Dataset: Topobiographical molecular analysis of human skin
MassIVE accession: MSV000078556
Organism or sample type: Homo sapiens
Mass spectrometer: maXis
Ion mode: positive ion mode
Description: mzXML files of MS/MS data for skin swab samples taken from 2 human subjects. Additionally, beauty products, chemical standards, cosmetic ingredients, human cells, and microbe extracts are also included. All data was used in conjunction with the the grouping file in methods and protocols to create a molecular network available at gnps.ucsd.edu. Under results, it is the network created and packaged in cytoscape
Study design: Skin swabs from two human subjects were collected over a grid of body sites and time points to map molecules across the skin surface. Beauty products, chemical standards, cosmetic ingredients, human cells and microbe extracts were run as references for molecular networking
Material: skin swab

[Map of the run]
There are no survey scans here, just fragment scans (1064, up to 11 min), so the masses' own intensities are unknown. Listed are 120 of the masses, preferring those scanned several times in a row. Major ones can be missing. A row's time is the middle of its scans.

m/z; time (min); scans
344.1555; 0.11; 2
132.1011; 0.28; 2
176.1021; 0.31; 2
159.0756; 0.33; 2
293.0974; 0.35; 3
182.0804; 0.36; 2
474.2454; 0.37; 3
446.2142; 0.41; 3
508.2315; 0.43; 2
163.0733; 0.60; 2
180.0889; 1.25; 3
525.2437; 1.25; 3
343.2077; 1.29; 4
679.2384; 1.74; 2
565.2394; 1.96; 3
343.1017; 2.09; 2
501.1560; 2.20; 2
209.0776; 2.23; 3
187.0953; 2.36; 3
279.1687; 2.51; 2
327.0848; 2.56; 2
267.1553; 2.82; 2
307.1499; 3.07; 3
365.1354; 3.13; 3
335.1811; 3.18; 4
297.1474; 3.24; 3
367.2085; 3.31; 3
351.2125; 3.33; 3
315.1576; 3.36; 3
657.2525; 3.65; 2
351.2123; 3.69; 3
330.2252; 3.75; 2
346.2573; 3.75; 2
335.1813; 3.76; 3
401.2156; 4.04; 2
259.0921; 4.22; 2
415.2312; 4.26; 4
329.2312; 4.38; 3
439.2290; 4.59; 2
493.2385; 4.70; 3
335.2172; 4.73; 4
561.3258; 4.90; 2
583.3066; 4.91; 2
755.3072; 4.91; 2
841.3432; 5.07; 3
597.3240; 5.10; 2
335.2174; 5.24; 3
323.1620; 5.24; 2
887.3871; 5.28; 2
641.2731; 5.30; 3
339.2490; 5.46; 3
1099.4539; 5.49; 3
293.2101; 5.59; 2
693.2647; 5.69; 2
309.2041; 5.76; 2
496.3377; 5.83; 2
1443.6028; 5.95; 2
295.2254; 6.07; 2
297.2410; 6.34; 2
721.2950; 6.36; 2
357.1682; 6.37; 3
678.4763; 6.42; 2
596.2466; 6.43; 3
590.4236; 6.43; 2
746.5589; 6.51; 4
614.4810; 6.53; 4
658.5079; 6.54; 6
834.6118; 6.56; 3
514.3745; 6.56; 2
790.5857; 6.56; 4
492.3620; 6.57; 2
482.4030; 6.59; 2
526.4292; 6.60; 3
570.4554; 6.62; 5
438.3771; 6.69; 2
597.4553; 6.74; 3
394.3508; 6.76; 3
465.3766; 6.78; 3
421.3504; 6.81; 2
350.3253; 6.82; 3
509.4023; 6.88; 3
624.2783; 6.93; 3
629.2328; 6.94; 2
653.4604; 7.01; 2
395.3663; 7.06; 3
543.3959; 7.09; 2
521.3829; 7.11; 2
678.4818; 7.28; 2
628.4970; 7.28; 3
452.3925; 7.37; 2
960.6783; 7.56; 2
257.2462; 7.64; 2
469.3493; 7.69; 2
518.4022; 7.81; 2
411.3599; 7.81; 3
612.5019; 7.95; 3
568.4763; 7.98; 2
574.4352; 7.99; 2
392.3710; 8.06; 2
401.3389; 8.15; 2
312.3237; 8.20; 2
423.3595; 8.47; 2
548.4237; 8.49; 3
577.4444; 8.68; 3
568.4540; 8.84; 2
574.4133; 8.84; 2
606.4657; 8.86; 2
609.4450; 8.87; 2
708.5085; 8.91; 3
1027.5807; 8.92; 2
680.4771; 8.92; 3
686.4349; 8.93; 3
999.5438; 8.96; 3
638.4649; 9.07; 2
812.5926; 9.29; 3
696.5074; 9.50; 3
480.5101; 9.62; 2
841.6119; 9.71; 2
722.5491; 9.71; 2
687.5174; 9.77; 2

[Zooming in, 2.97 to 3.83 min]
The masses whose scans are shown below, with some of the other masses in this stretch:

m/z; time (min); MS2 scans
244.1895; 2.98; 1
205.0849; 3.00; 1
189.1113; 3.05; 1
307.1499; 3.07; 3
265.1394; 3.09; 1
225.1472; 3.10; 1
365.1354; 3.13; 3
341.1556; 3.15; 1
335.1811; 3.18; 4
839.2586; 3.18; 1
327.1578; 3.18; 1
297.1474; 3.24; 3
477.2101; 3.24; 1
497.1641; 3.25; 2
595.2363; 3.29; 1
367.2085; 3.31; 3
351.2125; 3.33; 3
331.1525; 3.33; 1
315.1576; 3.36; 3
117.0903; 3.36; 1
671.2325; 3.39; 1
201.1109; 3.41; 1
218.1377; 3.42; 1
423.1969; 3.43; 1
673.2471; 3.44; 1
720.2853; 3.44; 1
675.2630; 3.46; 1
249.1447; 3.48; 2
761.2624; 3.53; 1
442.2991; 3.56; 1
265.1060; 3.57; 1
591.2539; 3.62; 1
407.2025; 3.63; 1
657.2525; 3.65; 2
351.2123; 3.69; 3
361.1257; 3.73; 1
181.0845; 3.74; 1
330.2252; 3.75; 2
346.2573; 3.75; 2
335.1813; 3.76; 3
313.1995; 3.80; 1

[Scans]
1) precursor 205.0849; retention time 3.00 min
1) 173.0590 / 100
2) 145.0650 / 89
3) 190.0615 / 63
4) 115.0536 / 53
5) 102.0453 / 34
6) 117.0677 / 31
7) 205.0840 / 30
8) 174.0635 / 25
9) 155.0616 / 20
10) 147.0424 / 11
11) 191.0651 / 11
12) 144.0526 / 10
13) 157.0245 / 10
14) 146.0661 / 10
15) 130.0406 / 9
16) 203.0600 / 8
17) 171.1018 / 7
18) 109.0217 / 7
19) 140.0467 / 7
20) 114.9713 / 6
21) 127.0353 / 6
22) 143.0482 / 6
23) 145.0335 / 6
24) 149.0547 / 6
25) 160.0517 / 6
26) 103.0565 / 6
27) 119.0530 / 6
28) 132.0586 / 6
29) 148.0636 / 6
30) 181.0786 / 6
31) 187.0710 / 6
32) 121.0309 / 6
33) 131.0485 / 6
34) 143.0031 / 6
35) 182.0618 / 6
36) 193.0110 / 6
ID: The ion is C12H13O3+.
Peaks:
- 115.0536 = C9H7+ loss of C3H6O3
- 117.0677 = C9H9+ loss of C3H4O3
- 131.0485 = C9H7O+ loss of C3H6O2
- 143.0482 = C10H7O+ loss of C2H6O2
- 145.0650 = C10H9O+ loss of C2H4O2
- 147.0424 = C9H7O2+ loss of C3H6O
- 173.0590 = C11H9O2+ loss of CH4O
- 205.0840 = C12H13O3+ precursor

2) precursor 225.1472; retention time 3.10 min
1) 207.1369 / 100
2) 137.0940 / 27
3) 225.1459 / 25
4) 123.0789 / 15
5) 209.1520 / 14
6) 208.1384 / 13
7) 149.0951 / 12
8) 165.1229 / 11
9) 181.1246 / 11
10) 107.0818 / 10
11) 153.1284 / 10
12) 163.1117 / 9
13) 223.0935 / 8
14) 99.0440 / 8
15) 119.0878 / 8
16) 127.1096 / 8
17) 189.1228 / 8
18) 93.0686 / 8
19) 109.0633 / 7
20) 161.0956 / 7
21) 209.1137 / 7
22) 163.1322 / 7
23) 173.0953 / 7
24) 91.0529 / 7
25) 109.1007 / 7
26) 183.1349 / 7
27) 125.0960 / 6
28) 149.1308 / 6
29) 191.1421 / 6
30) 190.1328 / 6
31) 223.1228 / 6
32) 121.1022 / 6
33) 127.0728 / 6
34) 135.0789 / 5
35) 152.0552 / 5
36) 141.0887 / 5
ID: C13H21O3+; most likely C13H20O3 as [M+H]+. No structure assigned.
Peaks:
- 91.0529 = C7H7+
- 93.0686 = C7H9+
- 99.0440 = C5H7O2+
- 109.0633 = C7H9O+
- 109.1007 = C8H13+
- 121.1022 = C9H13+
- 123.0789 = C8H11O+
- 125.0960 = C8H13O+
- 127.0728 = C7H11O2+ loss of C6H10O
- 127.1096 = C8H15O+ loss of C5H6O2
- 135.0789 = C9H11O+ loss of C4H10O2
- 137.0940 = C9H13O+ loss of C4H8O2
- 141.0887 = C8H13O2+ loss of C5H8O
- 149.0951 = C10H13O+ loss of C3H8O2
- 149.1308 = C11H17+ loss of C2H4O3
- 161.0956 = C11H13O+
- 163.1117 = C11H15O+ loss of C2H6O2
- 173.0953 = C12H13O+
- 183.1349 = C11H19O2+ loss of C2H2O
- 207.1369 = C13H19O2+ loss of H2O
- 209.1137 = C12H17O3+ loss of CH4
- 225.1459 = C13H21O3+ precursor

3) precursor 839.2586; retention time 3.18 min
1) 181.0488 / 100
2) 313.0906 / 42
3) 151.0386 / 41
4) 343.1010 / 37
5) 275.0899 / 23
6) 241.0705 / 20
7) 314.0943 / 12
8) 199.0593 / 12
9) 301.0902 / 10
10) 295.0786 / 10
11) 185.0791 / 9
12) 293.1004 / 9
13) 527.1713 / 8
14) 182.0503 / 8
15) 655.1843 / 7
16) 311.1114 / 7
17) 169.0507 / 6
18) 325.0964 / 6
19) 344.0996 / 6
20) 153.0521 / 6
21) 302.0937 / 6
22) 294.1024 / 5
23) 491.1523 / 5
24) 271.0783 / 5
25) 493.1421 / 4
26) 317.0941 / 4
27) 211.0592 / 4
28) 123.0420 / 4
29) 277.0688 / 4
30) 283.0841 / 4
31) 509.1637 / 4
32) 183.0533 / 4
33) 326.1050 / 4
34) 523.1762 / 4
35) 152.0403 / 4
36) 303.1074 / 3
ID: C38H47O21+; most likely C38H46O21 as [M+H]+. No structure assigned. Class: Tannins.
Peaks:
- 151.0386 = C8H7O3+
- 153.0521 = C8H9O3+
- 181.0488 = C9H9O4+
- 185.0791 = C9H13O4+
- 199.0593 = C9H11O5+
- 211.0592 = C10H11O5+
- 241.0705 = C11H13O6+
- 271.0783 = C12H15O7+
- 275.0899 = C15H15O5+
- 293.1004 = C15H17O6+
- 295.0786 = C14H15O7+
- 301.0902 = C13H17O8+
- 311.1114 = C15H19O7+
- 313.0906 = C14H17O8+
- 317.0941 = C24H13O+
- 343.1010 = C15H19O9+
- 527.1713 = C24H31O13+
- 655.1843 = C29H35O17+

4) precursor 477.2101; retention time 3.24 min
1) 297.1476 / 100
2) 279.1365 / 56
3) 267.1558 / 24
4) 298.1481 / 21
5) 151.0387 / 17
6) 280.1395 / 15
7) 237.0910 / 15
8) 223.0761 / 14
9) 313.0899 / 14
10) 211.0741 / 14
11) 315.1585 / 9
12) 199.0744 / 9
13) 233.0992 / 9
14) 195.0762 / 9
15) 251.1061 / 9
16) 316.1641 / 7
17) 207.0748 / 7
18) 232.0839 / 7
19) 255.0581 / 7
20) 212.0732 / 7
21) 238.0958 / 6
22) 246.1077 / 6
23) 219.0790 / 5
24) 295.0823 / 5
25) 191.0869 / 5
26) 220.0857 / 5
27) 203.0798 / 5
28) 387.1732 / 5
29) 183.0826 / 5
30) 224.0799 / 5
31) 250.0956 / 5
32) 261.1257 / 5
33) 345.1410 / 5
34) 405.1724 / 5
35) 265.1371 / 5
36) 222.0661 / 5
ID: C25H33O9+; most likely C25H32O9 as [M+H]+. No structure assigned.
Peaks:
- 151.0387 = C8H7O3+
- 199.0744 = C13H11O2+
- 211.0741 = C14H11O2+
- 219.0790 = C16H11O+
- 223.0761 = C15H11O2+
- 233.0992 = C10H17O6+
- 237.0910 = C16H13O2+
- 251.1061 = C17H15O2+
- 261.1257 = C19H17O+
- 267.1558 = C15H23O4+
- 279.1365 = C19H19O2+
- 295.0823 = C14H15O7+
- 297.1476 = C19H21O3+
- 313.0899 = C14H17O8+
- 315.1585 = C19H23O4+

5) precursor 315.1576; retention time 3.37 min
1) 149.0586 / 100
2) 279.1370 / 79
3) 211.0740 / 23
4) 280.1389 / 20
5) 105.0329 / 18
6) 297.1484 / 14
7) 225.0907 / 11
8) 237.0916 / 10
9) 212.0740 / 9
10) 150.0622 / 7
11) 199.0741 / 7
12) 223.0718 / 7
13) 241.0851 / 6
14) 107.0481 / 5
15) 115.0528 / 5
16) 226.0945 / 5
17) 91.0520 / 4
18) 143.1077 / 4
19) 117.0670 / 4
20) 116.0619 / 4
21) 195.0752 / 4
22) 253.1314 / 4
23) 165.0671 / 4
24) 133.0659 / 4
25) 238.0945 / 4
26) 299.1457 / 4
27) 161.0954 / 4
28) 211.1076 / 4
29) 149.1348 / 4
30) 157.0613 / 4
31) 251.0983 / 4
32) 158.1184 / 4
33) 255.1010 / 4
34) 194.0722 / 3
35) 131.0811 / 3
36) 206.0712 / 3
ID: C19H23O4+; most likely C19H22O4 as [M+H]+. No structure assigned.
Peaks:
- 91.0520 = C7H7+
- 105.0329 = C7H5O+
- 107.0481 = C7H7O+
- 115.0528 = C9H7+
- 143.1077 = C8H15O2+
- 149.0586 = C9H9O2+
- 199.0741 = C13H11O2+
- 211.0740 = C14H11O2+
- 225.0907 = C15H13O2+ loss of C4H10O2
- 237.0916 = C16H13O2+
- 241.0851 = C15H13O3+ loss of C4H10O
- 279.1370 = C19H19O2+ loss of 2 H2O
- 297.1484 = C19H21O3+ loss of H2O

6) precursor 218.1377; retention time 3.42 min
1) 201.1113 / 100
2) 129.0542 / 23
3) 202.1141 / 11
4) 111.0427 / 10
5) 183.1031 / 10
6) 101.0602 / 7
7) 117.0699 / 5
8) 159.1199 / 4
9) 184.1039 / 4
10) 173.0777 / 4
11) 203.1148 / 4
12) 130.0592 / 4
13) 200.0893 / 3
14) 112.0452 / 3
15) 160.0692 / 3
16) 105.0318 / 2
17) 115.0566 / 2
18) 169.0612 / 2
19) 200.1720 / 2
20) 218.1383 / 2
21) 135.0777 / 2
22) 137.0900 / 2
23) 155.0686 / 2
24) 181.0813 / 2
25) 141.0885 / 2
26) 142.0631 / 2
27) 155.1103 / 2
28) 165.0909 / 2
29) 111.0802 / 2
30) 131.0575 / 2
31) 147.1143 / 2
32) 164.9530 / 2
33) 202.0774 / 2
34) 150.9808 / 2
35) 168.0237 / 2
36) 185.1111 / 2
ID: C10H20NO4+; most likely C10H16O4 as [M+NH4]+. No structure assigned.
Peaks:
- 101.0602 = C5H9O2+
- 111.0427 = C6H7O2+
- 117.0699 = C9H9+
- 129.0542 = C6H9O3+ loss of C4H11NO
- 201.1113 = C10H17O4+ loss of NH3
- 218.1383 = C10H20NO4+ precursor
Chance of each structure for C10H16O4 [M+NH4]+:
- 16% 1,6-dioxacyclododecane-7,12-dione, O=C1CCCCC(=O)OCCCCO1
- 14% 2,2-dimethyl-1,4-dioxecane-5,10-dione, CC1(C)COC(=O)CCCCC(=O)O1
- 11% 2,3-dimethyl-1,4-dioxecane-5,10-dione, CC1OC(=O)CCCCC(=O)OC1C
- 59% something else

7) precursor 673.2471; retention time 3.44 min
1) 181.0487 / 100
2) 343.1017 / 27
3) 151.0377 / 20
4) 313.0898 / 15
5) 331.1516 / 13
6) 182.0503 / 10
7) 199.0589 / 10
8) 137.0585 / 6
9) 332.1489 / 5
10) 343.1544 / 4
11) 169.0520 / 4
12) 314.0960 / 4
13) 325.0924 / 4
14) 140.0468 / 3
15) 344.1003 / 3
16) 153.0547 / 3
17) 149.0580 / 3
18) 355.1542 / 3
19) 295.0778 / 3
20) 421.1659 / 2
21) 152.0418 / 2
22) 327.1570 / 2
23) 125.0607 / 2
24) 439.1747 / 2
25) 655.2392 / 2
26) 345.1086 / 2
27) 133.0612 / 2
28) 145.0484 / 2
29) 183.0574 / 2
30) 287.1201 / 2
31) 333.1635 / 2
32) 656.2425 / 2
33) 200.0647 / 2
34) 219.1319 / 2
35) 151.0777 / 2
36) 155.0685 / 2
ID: The ion is C34H41O14+.
Peaks:
- 137.0585 = C8H9O2+
- 151.0377 = C8H7O3+
- 181.0487 = C9H9O4+
- 199.0589 = C9H11O5+
- 313.0898 = C14H17O8+
- 331.1516 = C19H23O5+
- 343.1017 = C15H19O9+

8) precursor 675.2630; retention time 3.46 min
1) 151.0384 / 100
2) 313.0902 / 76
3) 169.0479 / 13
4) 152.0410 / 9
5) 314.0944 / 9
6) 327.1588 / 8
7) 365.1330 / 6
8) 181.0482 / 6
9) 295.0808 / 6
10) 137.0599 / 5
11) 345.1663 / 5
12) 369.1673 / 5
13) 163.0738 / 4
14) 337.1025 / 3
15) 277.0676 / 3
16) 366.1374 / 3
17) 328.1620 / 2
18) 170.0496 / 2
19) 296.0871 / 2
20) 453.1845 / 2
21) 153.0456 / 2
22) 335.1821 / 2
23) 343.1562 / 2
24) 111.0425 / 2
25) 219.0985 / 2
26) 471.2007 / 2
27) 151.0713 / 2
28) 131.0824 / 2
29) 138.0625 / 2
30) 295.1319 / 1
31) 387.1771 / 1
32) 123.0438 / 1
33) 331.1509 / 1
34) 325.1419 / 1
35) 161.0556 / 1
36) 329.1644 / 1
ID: C34H43O14+; most likely C34H42O14 as [M+H]+. No structure assigned.
Peaks:
- 137.0599 = C8H9O2+
- 151.0384 = C8H7O3+
- 163.0738 = C10H11O2+
- 169.0479 = C8H9O4+
- 181.0482 = C9H9O4+
- 295.0808 = C14H15O7+
- 313.0902 = C14H17O8+
- 327.1588 = C20H23O4+
- 345.1663 = C20H25O5+
- 369.1673 = C22H25O5+
Chance of each structure for C34H42O14 [M+H]+:
- 48% COc1cc(CC(CO)C(CO)Cc2ccc(OC3OC(COC(=O)c4ccc(O)c(OC)c4)C(O)C(O)C3O)c(OC)c2)ccc1O
- 52% something else

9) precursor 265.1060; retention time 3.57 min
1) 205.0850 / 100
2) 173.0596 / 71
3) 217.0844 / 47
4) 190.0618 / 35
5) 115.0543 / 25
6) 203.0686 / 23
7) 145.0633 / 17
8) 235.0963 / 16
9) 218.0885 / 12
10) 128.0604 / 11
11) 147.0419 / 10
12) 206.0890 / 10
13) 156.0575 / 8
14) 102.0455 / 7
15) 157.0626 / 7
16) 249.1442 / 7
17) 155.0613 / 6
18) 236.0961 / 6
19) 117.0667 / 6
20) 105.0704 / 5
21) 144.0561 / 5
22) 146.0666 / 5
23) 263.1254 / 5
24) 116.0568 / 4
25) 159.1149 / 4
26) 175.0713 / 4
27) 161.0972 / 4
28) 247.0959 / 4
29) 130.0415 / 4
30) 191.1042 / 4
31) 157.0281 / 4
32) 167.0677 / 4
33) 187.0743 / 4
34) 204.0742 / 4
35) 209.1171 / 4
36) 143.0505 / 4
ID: The ion is C14H17O5+.
Peaks:
- 105.0704 = C8H9+
- 115.0543 = C9H7+
- 145.0633 = C10H9O+
- 147.0419 = C9H7O2+
- 157.0626 = C11H9O+
- 159.1149 = C12H15+
- 173.0596 = C11H9O2+ loss of C3H8O3
- 191.1042 = C12H15O2+ loss of C2H2O3
- 203.0686 = C12H11O3+ loss of C2H6O2
- 205.0850 = C12H13O3+ loss of C2H4O2
- 217.0844 = C13H13O3+ loss of CH4O2
- 235.0963 = C13H15O4+ loss of CH2O
- 247.0959 = C14H15O4+ loss of H2O

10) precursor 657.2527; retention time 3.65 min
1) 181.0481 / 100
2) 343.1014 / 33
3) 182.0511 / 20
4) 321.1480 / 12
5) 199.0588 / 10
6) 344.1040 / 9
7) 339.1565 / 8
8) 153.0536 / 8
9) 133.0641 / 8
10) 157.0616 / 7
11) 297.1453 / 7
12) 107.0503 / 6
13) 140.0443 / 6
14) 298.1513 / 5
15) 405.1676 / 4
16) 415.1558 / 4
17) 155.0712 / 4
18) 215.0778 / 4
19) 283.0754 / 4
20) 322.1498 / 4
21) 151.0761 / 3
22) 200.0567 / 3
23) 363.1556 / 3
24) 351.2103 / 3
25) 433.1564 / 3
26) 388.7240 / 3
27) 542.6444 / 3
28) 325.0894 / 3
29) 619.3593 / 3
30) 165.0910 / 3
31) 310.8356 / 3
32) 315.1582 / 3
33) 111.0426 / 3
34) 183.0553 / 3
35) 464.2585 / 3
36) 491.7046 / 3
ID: C34H41O13+; most likely C34H40O13 as [M+H]+. No structure assigned.
Peaks:
- 107.0503 = C7H7O+
- 133.0641 = C9H9O+
- 153.0536 = C8H9O3+
- 181.0481 = C9H9O4+
- 199.0588 = C9H11O5+
- 297.1453 = C19H21O3+
- 321.1480 = C21H21O3+
- 339.1565 = C21H23O4+
- 343.1014 = C15H19O9+
- 405.1676 = C25H25O5+
Chance of each structure for C34H40O13 [M+H]+:
- 12% COc1cc(C(=O)OCC2OC(OC(CCc3ccc(O)cc3)CC(=O)CCc3ccc(O)cc3)C(O)C(O)C2O)cc(OC)c1O (in silico)
- 88% something else

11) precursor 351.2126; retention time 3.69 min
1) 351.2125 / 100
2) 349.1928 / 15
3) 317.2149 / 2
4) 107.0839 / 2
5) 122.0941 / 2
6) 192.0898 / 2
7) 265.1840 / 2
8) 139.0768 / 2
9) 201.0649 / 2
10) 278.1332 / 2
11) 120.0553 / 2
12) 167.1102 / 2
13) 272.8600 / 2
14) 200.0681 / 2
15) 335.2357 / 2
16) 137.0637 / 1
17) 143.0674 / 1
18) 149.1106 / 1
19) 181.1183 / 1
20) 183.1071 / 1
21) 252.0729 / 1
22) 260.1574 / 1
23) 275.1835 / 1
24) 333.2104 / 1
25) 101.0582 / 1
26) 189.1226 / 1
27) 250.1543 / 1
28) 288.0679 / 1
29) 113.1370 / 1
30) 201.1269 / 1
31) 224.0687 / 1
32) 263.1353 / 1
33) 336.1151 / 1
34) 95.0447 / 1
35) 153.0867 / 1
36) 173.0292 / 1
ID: The ion is C18H32NaO5+. This ion alone may not settle the call.

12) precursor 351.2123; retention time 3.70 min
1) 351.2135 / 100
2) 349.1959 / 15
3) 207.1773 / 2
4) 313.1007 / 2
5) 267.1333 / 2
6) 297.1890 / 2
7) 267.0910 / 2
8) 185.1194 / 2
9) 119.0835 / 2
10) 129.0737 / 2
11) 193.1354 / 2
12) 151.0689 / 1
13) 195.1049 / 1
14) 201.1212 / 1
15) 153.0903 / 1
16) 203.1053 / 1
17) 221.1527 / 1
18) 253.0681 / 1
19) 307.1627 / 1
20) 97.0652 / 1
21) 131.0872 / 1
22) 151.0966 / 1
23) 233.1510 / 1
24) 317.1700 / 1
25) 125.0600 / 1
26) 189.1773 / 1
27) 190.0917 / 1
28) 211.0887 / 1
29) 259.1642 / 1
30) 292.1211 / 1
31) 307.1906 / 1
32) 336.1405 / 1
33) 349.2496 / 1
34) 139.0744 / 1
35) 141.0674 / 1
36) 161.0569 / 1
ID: The ion is C18H32NaO5+. This ion alone may not settle the call.

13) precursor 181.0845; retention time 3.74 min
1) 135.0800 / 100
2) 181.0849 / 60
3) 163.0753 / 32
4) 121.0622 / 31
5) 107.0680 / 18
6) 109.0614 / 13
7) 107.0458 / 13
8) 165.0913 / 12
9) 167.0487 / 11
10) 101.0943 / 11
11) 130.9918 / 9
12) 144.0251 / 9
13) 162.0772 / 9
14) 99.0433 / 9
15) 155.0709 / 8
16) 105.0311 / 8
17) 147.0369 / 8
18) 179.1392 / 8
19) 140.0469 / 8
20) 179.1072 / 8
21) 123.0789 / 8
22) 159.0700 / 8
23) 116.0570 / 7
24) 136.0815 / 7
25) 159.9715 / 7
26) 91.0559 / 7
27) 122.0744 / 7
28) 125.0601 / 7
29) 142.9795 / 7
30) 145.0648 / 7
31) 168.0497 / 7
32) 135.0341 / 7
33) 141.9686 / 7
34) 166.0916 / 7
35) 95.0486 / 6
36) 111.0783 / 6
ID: C10H13O3+; most likely C10H12O3 as [M+H]+. No structure assigned.
Peaks:
- 95.0486 = C6H7O+ loss of C4H6O2
- 99.0433 = C5H7O2+ loss of C5H6O
- 105.0311 = C7H5O+ loss of C3H8O2
- 111.0783 = C7H11O+ loss of C3H2O2
- 121.0622 = C8H9O+ loss of C2H4O2
- 123.0789 = C8H11O+ loss of C2H2O2
- 125.0601 = C7H9O2+ loss of C3H4O
- 135.0800 = C9H11O+ loss of CH2O2
- 145.0648 = C10H9O+ loss of 2 H2O
- 155.0709 = C8H11O3+ loss of C2H2
- 163.0753 = C10H11O2+ loss of H2O
- 181.0849 = C10H13O3+ precursor
Chance of each structure for C10H12O3 [M+H]+:
- 47% Ethyl (R)-(-)-mandelate, CCOC(=O)C(O)c1ccccc1
- 53% something else

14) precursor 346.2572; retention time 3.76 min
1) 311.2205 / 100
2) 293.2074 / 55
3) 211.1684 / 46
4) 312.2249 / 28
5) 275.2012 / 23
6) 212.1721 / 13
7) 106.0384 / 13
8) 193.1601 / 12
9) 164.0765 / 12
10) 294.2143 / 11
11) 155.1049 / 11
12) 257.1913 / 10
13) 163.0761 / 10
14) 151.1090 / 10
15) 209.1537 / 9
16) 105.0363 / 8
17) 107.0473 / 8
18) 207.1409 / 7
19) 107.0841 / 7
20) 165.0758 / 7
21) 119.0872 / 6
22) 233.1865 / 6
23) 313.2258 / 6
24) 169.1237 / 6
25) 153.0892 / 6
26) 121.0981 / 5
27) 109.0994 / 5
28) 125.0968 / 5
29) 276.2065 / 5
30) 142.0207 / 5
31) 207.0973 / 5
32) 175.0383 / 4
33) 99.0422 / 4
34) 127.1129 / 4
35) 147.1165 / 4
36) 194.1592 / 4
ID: C18H36NO5+; most likely C18H32O5 as [M+NH4]+. No structure assigned.
Peaks:
- 99.0422 = C5H7O2+
- 107.0473 = C7H7O+
- 107.0841 = C8H11+
- 109.0994 = C8H13+
- 125.0968 = C8H13O+
- 127.1129 = C8H15O+
- 147.1165 = C11H15+
- 151.1090 = C10H15O+
- 153.0892 = C9H13O2+
- 155.1049 = C9H15O2+
- 163.0761 = C10H11O2+
- 165.0758 = C6H13O5+
- 211.1684 = C13H23O2+
- 233.1865 = C16H25O+
- 257.1913 = C18H25O+
- 275.2012 = C18H27O2+
- 293.2074 = C18H29O3+ loss of 2 H2O + NH3
- 311.2205 = C18H31O4+ loss of H2O + NH3

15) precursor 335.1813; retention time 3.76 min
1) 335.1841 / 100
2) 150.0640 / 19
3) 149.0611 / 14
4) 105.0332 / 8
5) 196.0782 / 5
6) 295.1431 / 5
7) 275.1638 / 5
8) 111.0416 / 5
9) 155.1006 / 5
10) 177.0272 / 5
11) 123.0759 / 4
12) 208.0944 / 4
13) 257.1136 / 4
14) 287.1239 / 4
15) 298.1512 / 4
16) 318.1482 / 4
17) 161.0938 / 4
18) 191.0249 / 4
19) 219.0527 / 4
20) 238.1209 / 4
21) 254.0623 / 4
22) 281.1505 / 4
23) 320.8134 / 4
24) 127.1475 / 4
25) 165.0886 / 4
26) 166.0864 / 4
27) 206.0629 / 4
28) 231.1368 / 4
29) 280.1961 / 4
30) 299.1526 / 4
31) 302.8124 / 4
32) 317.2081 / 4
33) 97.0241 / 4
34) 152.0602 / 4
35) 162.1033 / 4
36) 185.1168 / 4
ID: Tentative composition C17H28NaO5+. This ion alone may not settle the call.
Peaks:
- 97.0241 = C3H6NaO2+
- 105.0332 = C7H5O+
- 123.0759 = C6H12NaO+
- 127.1475 = C9H19+
- 185.1168 = C10H17O3+
- 275.1638 = C17H23O3+
- 335.1841 = C17H28NaO5+ precursor

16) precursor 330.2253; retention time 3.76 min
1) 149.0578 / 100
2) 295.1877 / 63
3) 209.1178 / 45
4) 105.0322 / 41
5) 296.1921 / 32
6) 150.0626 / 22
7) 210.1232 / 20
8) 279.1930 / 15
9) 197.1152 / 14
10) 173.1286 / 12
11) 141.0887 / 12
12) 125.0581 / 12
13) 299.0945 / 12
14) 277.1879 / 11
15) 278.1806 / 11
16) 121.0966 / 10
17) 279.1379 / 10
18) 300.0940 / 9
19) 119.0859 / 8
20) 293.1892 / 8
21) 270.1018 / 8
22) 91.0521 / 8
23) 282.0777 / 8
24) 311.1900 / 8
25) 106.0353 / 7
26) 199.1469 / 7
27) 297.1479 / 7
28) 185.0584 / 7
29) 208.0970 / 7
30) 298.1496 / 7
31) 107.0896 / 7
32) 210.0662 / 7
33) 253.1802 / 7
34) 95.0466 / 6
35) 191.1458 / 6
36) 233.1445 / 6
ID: Tentative composition C17H32NO5+. A better scan would help confirm this.
Peaks:
- 91.0521 = C7H7+
- 105.0322 = C7H5O+
- 119.0859 = C9H11+
- 125.0581 = C7H9O2+
- 141.0887 = C8H13O2+
- 149.0578 = C9H9O2+
- 197.1152 = C11H17O3+
- 199.1469 = C15H19+
- 253.1802 = C15H25O3+ loss of C2H7NO2
- 295.1877 = C17H27O4+ loss of H2O + NH3

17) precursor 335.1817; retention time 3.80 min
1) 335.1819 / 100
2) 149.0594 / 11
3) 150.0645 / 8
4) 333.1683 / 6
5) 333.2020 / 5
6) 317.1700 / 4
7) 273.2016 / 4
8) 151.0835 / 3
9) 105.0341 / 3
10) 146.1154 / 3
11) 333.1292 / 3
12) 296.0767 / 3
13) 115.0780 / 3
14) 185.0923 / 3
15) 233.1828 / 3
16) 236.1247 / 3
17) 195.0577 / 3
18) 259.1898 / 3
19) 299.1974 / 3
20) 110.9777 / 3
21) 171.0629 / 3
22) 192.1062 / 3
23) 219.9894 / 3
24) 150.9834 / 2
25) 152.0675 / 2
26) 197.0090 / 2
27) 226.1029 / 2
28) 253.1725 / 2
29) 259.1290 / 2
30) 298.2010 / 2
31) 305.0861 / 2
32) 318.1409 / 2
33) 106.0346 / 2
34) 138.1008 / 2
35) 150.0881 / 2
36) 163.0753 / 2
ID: Tentative composition C17H28NaO5+. This ion alone may not settle the call.

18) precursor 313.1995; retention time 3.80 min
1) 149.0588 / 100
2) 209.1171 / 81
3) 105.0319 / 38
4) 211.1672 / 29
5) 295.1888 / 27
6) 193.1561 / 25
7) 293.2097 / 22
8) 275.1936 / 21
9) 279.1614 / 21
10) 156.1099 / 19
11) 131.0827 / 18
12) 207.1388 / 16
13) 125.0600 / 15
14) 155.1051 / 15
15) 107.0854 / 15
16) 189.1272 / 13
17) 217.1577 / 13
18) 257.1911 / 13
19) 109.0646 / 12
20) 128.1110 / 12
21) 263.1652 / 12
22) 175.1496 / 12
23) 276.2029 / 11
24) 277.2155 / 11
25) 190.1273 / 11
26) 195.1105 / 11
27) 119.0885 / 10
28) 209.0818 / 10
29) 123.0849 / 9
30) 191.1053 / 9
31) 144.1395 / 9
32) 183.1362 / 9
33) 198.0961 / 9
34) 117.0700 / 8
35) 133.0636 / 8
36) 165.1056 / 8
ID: [M+H]+ of C17H28O5; best candidate, uncertain: Arteether, CCOC1OC2OC3(C)CCC4C(C)CCC(C1C)C24OO3.
Peaks:
- 105.0319 = C7H5O+
- 107.0854 = C8H11+
- 109.0646 = C7H9O+
- 117.0700 = C9H9+
- 125.0600 = C7H9O2+
- 133.0636 = C9H9O+
- 149.0588 = C9H9O2+
- 155.1051 = C9H15O2+
- 183.1362 = C11H19O2+
- 193.1561 = C13H21O+
- 207.1388 = C13H19O2+
- 209.1171 = C12H17O3+
- 211.1672 = C13H23O2+
- 217.1577 = C15H21O+
- 263.1652 = C16H23O3+
- 295.1888 = C17H27O4+ loss of H2O
Chance of each structure for C17H28O5 [M+H]+:
- 58% Arteether, CCOC1OC2OC3(C)CCC4C(C)CCC(C1C)C24OO3
- 42% something else

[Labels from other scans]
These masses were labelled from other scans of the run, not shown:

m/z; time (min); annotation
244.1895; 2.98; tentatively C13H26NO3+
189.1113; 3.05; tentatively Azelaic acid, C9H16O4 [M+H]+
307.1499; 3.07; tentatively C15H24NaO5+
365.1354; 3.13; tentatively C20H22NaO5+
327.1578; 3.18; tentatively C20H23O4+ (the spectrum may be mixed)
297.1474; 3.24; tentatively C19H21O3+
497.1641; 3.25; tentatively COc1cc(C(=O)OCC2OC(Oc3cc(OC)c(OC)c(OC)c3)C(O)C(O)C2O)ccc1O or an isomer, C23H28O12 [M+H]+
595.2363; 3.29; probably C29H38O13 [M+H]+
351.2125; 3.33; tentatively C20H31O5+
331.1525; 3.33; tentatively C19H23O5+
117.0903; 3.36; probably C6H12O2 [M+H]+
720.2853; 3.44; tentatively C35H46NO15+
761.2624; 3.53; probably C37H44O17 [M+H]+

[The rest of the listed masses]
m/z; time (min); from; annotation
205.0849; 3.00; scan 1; C12H13O3+
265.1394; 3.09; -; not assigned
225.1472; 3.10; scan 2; probably C13H20O3 [M+H]+
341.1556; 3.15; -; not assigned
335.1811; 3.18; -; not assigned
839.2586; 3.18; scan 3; probably C38H46O21 [M+H]+
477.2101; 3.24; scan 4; probably C25H32O9 [M+H]+
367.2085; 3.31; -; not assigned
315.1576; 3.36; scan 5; probably C19H22O4 [M+H]+
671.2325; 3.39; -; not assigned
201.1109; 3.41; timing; probably [M+H]+ of the molecule that gives 218.1377 (C10H16O4)
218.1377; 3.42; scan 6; probably C10H16O4 [M+NH4]+
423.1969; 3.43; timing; probably [2M+Na]+ of the molecule that gives 218.1377 (C10H16O4)
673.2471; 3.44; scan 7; C34H41O14+
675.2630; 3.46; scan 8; probably C34H42O14 [M+H]+
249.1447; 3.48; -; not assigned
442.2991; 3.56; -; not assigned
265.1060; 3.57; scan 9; C14H17O5+
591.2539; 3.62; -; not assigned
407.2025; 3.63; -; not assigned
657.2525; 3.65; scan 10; probably C34H40O13 [M+H]+
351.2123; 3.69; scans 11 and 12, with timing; probably [M+Na]+ of the molecule that gives 346.2573 (C18H32O5)
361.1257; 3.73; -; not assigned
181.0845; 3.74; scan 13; probably C10H12O3 [M+H]+
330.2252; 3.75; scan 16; tentatively C17H32NO5+
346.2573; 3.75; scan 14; probably C18H32O5 [M+NH4]+
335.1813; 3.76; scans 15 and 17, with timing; probably [M+Na]+ of the molecule that gives 313.1995 (tentatively Arteether)
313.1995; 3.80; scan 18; tentatively Arteether, C17H28O5 [M+H]+

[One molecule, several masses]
- At 3.42 min, 3 masses probably come from one molecule, C10H16O4: 218.1377 [M+NH4]+, 201.1109 [M+H]+ and 423.1969 [2M+Na]+.
- At 3.75 min, 2 masses probably come from one molecule, C18H32O5: 346.2573 [M+NH4]+ and 351.2123 [M+Na]+.
- At 3.80 min, 2 masses probably come from one molecule, tentatively Arteether (C17H28O5): 313.1995 [M+H]+ and 335.1813 [M+Na]+.